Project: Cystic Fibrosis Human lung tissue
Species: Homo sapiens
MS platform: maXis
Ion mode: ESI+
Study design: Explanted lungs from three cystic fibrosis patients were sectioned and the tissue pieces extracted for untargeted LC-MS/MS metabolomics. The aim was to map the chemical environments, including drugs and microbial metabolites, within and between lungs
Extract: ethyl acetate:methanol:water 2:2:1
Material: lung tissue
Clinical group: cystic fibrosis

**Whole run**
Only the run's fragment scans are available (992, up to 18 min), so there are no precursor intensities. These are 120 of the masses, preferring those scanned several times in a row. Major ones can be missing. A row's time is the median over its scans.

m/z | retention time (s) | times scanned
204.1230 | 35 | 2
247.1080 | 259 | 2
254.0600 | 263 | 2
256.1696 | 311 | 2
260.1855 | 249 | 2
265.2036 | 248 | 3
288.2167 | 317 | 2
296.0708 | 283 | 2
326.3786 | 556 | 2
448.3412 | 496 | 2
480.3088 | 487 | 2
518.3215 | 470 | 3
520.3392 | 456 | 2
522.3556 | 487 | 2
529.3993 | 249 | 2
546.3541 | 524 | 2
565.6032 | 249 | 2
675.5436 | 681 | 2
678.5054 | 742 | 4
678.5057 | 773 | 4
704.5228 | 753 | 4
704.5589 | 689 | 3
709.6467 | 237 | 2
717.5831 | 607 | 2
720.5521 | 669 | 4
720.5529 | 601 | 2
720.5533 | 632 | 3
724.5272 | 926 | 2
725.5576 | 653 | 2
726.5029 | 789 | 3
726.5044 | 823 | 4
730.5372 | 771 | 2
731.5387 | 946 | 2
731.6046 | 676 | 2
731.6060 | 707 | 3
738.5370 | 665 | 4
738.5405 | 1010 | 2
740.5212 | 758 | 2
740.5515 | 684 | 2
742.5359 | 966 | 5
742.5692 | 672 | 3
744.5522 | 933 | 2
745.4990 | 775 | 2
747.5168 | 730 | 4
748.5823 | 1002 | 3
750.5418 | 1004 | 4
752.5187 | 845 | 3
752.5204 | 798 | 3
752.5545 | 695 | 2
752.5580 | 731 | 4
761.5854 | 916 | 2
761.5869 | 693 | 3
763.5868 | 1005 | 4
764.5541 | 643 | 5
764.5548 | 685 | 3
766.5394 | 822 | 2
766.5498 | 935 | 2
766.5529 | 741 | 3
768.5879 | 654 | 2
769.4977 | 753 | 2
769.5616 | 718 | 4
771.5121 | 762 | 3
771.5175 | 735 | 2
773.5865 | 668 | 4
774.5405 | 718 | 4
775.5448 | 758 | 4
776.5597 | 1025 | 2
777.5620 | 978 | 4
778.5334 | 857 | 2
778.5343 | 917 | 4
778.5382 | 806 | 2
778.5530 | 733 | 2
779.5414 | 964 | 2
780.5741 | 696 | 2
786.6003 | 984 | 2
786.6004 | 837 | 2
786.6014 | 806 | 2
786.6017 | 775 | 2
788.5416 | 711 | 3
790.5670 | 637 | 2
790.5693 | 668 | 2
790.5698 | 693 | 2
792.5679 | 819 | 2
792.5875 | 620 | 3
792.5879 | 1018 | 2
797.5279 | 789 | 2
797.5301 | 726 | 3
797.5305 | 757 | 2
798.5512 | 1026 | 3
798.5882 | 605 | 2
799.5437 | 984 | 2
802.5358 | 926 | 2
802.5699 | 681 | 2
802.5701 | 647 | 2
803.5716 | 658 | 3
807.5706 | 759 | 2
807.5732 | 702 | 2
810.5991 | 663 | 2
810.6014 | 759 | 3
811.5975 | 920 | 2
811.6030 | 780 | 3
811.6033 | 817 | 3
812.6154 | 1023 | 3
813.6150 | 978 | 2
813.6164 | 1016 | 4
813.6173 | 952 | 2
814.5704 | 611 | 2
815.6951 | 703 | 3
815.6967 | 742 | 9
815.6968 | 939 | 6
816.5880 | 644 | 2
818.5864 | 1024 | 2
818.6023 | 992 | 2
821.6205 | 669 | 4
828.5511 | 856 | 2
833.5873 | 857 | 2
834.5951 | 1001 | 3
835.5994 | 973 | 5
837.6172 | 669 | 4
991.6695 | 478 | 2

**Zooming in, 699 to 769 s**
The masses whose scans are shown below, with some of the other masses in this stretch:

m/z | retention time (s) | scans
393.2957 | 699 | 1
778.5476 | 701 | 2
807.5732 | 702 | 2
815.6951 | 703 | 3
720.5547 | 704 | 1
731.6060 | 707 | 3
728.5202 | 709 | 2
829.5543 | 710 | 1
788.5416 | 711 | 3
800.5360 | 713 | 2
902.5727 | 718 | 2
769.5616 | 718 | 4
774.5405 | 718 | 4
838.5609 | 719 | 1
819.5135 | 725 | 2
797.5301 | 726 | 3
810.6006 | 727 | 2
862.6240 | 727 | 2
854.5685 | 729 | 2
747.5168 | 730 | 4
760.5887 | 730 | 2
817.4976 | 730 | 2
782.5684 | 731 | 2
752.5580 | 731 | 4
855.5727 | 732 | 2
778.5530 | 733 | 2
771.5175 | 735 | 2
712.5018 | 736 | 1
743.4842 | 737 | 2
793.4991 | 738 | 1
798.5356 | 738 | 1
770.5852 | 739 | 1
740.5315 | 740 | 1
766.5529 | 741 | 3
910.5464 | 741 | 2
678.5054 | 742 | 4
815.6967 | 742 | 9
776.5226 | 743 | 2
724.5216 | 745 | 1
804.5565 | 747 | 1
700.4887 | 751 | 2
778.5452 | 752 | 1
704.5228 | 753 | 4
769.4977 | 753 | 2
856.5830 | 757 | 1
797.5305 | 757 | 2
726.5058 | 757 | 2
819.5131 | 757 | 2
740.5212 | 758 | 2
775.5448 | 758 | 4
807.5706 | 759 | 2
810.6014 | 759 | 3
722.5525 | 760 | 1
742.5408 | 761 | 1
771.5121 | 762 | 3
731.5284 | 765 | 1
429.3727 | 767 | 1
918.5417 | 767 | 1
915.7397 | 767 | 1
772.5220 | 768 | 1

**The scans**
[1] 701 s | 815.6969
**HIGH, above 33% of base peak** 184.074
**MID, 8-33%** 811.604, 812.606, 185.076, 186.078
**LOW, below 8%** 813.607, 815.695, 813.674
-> SM 42:1;O2, C47H95N2O6P, [M+H]+; sphingomyelin by its class-specific fragments.

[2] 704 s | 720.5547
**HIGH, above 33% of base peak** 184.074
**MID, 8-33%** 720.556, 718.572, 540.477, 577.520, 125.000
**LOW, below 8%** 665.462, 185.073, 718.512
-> Fragments are those of a phosphatidylcholine. Mass fits PC 31:0, C39H78NO8P, as [M+H]+.
Peak formulas, by exact mass: 720.556 = C39H79NO8P+ (precursor); 577.520 = C37H69O4+; 540.477 = C36H62NO2+

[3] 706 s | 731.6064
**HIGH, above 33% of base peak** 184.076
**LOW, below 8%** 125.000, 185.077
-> Composition C41H84N2O6P+; not identified further. Likely class: Sphingolipids.

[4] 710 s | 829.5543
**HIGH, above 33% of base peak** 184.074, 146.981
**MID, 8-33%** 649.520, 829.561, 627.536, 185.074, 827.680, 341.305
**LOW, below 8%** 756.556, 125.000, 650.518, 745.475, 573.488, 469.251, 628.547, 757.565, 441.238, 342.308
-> Probably PC 40:9, C48H78NO8P, as [M+H]+. What was isolated is the M+1 isotope of that ion.

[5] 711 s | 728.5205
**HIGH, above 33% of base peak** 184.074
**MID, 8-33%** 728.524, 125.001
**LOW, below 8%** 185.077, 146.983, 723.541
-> Likely formula C40H74NO8P ([M+H]+, ion C40H75NO8P+). Likely class: Glycerophospholipids.

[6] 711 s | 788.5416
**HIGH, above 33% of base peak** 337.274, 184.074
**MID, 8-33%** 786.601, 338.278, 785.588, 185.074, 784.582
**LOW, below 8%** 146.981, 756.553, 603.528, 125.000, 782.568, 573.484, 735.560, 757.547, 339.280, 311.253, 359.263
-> Composition C42H79NO10P+; not identified further. Likely class: Glycerophospholipids.
Peak formulas, by exact mass: 573.484 = C37H65O4+; 337.274 = C21H37O3+

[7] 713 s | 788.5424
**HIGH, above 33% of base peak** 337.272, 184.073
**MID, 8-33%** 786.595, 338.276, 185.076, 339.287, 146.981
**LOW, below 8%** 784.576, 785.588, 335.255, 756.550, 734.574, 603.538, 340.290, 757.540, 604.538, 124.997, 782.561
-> Composition C42H79NO10P+; not identified further. Likely class: Glycerophospholipids.
Peak formulas, by exact mass: 603.538 = C39H71O4+; 339.287 = C21H39O3+; 337.272 = C21H37O3+; 335.255 = C21H35O3+

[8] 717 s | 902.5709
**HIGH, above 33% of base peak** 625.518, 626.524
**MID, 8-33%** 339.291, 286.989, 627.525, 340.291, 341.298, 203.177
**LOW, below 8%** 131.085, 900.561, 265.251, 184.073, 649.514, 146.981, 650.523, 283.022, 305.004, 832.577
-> Composition C47H85NO13P+; not identified further. Likely class: Glycerophospholipids.
Peak formulas, by exact mass: 649.514 = C36H74O7P+; 626.524 = C37H73NO4P+; 339.291 = C21H39O3+; 305.004 = C10H10O9P+; 265.251 = C18H33O+; 131.085 = C10H11+

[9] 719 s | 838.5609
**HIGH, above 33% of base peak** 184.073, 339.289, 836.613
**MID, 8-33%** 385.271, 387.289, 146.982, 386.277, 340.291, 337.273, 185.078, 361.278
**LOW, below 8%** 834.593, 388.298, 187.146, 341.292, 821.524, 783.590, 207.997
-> Composition C46H81NO10P+; not identified further. Likely class: Glycerophospholipids.
Peak formulas, by exact mass: 387.289 = C25H39O3+; 339.289 = C21H39O3+; 337.273 = C21H37O3+

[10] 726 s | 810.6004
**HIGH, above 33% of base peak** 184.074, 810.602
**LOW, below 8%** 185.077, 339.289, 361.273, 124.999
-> [M+H]+ of PC 38:4, C46H84NO8P (rule-based lipid annotation).
Peak formulas, by exact mass: 810.602 = C46H85NO8P+ (precursor); 339.289 = C21H39O3+

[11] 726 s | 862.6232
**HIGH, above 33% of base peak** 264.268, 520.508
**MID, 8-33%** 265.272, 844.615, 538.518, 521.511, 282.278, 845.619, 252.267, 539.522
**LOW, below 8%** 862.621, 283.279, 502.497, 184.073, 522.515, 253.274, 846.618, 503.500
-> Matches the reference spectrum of Hex2Cer 18:1;O2/16:0: C46H87NO13, ion [M+H]+. Class: dihexosylceramide.
Peak formulas, by exact mass: 862.621 = C46H88NO13+ (precursor); 845.619 = C46H87NO12+•; 844.615 = C46H86NO12+ (H2O lost); 538.518 = C34H68NO3+; 520.508 = C34H66NO2+; 502.497 = C34H64NO+; 282.278 = C18H36NO+; 264.268 = C18H34N+; 252.267 = C17H34N+

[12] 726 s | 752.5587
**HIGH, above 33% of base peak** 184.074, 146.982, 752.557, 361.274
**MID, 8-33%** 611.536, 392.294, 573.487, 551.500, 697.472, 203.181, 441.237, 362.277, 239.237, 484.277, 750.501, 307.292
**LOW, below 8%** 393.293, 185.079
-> Composition C43H79NO7P+; not identified further. Likely class: Glycerophospholipids.
Peak formulas, by exact mass: 752.557 = C43H79NO7P+ (precursor); 611.536 = C41H71O3+; 573.487 = C37H65O4+; 551.500 = C35H67O4+; 441.237 = C23H38O6P+; 361.274 = C23H37O3+; 239.237 = C16H31O+

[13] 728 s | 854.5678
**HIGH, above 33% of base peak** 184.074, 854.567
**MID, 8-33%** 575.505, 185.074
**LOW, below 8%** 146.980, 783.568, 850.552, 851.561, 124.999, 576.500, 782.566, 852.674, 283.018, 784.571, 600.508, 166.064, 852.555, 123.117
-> Comes out with scan 10, and together they fit one molecule, C46H84NO8P, as [M+H]+ there and [M+2Na-H]+ here. Without that clue: [M+H]+ of PC 42:10, C50H80NO8P.
Peak formulas, by exact mass: 854.567 = C50H81NO8P+ (precursor); 783.568 = C48H80O6P+ (C2HNO2 lost); 576.500 = C36H66NO4+; 575.505 = C37H67O4+

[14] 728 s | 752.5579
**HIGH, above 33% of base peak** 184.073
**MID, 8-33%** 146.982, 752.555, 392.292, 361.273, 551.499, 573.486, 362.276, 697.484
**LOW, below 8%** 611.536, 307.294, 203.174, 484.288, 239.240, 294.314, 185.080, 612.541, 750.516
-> Composition C43H79NO7P+; not identified further. Likely class: Glycerophospholipids.
Peak formulas, by exact mass: 752.555 = C43H79NO7P+ (precursor); 611.536 = C41H71O3+; 573.486 = C37H65O4+; 361.273 = C23H37O3+; 294.314 = C20H40N+

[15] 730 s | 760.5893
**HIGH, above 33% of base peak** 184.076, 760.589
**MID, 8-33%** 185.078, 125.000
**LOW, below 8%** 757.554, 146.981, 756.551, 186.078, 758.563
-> Likely formula C42H82NO8P ([M+H]+, ion C42H83NO8P+). Likely class: Glycerophospholipids.

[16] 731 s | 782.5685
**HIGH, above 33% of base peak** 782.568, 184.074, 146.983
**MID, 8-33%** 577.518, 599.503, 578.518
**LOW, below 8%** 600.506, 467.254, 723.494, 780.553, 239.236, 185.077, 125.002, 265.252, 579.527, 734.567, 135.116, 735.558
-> Composition C42H82NNaO8P+; not identified further. Likely class: Glycerophospholipids.
Peak formulas, by exact mass: 782.568 = C42H82NNaO8P+ (precursor); 723.494 = C39H73NaO8P+ (C3H9N lost); 600.506 = C33H72NNaO4P+; 467.254 = C23H41NaO6P+; 239.236 = C16H31O+

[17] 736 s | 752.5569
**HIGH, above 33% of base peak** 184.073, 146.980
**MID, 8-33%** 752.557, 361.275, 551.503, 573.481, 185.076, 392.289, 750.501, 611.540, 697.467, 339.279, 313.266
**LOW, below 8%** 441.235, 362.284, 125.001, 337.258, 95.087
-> Composition C43H79NO7P+; not identified further. Likely class: Glycerophospholipids.
Peak formulas, by exact mass: 752.557 = C43H79NO7P+ (precursor); 611.540 = C41H71O3+; 551.503 = C35H67O4+; 392.289 = C20H43NO4P+; 361.275 = C23H37O3+

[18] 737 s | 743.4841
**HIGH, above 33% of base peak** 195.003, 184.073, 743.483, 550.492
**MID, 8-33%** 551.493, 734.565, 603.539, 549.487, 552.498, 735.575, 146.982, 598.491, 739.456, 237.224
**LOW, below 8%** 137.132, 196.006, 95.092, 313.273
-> Tentative formulas, best first: C38H73NaO10P+, score 0.08. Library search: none.

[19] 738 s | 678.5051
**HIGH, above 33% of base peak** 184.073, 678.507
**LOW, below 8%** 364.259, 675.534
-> [M+H]+ of PC 28:0, C36H72NO8P.
Peak formulas, by exact mass: 678.507 = C36H73NO8P+ (precursor); 364.259 = C18H39NO4P+

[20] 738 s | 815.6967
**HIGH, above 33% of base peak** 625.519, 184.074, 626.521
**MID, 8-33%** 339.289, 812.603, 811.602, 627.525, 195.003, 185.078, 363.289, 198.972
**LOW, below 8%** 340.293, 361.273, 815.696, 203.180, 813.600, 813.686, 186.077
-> Level 3: SM 42:1;O2 | C47H95N2O6P | [M+H]+.
Peak formulas, by exact mass: 815.696 = C47H96N2O6P+ (precursor); 361.273 = C23H37O3+; 339.289 = C21H39O3+; 203.180 = C15H23+

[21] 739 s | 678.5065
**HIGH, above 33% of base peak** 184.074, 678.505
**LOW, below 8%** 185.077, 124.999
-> Likely formula C36H72NO8P ([M+H]+, ion C36H73NO8P+). Likely class: Glycerophospholipids.

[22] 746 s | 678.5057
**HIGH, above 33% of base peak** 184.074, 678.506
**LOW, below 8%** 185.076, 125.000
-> Likely formula C36H72NO8P ([M+H]+, ion C36H73NO8P+). Likely class: Glycerophospholipids.

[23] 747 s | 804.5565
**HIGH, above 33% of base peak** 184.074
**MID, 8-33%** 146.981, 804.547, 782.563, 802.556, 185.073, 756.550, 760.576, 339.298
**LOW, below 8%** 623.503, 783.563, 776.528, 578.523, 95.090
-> Probably PC 38:7, C46H78NO8P, as [M+H]+. A better scan would help confirm this.

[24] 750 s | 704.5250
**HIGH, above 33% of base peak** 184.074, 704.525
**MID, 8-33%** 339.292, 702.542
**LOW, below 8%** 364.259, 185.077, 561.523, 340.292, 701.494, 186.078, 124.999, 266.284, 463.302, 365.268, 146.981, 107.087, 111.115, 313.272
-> Likely formula C38H74NO8P ([M+H]+, ion C38H75NO8P+). Likely class: Glycerophospholipids.
Peak formulas, by exact mass: 704.525 = C38H75NO8P+ (precursor); 561.523 = C37H69O3+; 364.259 = C18H39NO4P+

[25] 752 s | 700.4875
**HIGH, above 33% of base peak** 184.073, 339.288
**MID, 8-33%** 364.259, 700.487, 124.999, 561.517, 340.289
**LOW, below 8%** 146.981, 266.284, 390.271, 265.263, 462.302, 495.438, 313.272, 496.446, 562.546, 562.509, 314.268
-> Likely formula C38H70NO8P ([M+H]+, ion C38H71NO8P+). Likely class: Glycerophospholipids.
Peak formulas, by exact mass: 700.487 = C38H71NO8P+ (precursor); 495.438 = C31H59O4+; 364.259 = C18H39NO4P+; 339.288 = C21H39O3+; 313.272 = C19H37O3+; 266.284 = C18H36N+

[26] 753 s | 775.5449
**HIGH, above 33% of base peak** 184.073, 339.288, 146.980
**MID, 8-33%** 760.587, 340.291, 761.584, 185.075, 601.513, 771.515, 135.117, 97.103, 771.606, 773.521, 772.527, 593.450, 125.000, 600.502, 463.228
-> No formula scored well. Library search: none.

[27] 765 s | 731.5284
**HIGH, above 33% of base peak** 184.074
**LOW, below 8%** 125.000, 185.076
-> Ion formula probably C39H76N2O8P+.

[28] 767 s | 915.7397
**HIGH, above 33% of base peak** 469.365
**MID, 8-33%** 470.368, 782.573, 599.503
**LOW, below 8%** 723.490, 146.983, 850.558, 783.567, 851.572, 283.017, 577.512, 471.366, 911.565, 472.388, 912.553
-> Ion formula probably C58H100NaO6+. A better scan would help confirm this.

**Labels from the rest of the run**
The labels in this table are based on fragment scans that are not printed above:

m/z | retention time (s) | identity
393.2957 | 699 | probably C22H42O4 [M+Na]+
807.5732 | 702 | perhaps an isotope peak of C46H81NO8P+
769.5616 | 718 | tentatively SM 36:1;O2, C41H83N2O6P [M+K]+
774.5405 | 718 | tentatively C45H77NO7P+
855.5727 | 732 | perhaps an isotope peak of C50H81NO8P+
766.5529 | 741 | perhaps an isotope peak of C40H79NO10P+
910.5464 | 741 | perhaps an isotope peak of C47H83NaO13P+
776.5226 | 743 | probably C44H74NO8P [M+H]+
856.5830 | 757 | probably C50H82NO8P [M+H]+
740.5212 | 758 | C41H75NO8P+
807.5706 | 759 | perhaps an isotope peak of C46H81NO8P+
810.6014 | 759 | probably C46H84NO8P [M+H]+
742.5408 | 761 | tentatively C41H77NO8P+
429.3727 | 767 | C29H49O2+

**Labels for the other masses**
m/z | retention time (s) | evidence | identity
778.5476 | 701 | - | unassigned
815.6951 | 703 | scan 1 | SM 42:1;O2, C47H95N2O6P [M+H]+
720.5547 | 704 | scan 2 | PC 31:0, C39H78NO8P [M+H]+
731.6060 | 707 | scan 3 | C41H84N2O6P+
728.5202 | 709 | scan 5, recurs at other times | probably C40H74NO8P [M+H]+ (perhaps background, or a peak's tail)
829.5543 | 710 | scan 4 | perhaps an isotope peak of C48H79NO8P+
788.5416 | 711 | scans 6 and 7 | C42H79NO10P+
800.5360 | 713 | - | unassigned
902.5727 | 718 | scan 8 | C47H85NO13P+
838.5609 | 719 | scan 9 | C46H81NO10P+
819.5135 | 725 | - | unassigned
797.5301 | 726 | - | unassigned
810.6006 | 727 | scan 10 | PC 38:4, C46H84NO8P [M+H]+
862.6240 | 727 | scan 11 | putatively Hex2Cer 18:1;O2/16:0, C46H87NO13 [M+H]+
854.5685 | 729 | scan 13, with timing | PC 42:10, C50H80NO8P [M+H]+, though it may just be [M+2Na-H]+ of the molecule that gives 810.6006 (PC 38:4)
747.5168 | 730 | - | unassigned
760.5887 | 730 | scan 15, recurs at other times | probably C42H82NO8P [M+H]+ (perhaps background, or a peak's tail)
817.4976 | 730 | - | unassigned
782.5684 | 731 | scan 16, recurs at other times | C42H82NNaO8P+ (perhaps background, or a peak's tail)
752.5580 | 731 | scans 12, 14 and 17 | C43H79NO7P+
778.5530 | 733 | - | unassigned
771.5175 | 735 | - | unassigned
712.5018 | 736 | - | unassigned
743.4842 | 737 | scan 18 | unassigned
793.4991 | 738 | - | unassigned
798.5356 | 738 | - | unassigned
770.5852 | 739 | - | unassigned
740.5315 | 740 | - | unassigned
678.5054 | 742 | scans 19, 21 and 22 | PC 28:0, C36H72NO8P [M+H]+
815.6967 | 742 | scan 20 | SM 42:1;O2, C47H95N2O6P [M+H]+
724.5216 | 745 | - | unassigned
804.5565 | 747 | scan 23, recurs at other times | likely PC 38:7, C46H78NO8P [M+H]+ (perhaps background, or a peak's tail)
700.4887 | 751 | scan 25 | probably C38H70NO8P [M+H]+
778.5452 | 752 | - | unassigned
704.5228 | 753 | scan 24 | probably C38H74NO8P [M+H]+
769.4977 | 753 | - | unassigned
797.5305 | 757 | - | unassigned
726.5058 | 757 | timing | probably [M+Na]+ of the molecule that gives 704.5228 (C38H74NO8P)
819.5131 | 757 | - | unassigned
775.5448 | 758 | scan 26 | unassigned
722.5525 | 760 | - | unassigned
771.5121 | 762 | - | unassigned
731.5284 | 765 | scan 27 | tentatively C39H76N2O8P+
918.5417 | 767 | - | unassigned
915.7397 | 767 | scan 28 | tentatively C58H100NaO6+
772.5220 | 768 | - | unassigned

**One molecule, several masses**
- At 753 s, 2 masses probably come from one molecule, C38H74NO8P: 704.5228 [M+H]+ and 726.5058 [M+Na]+.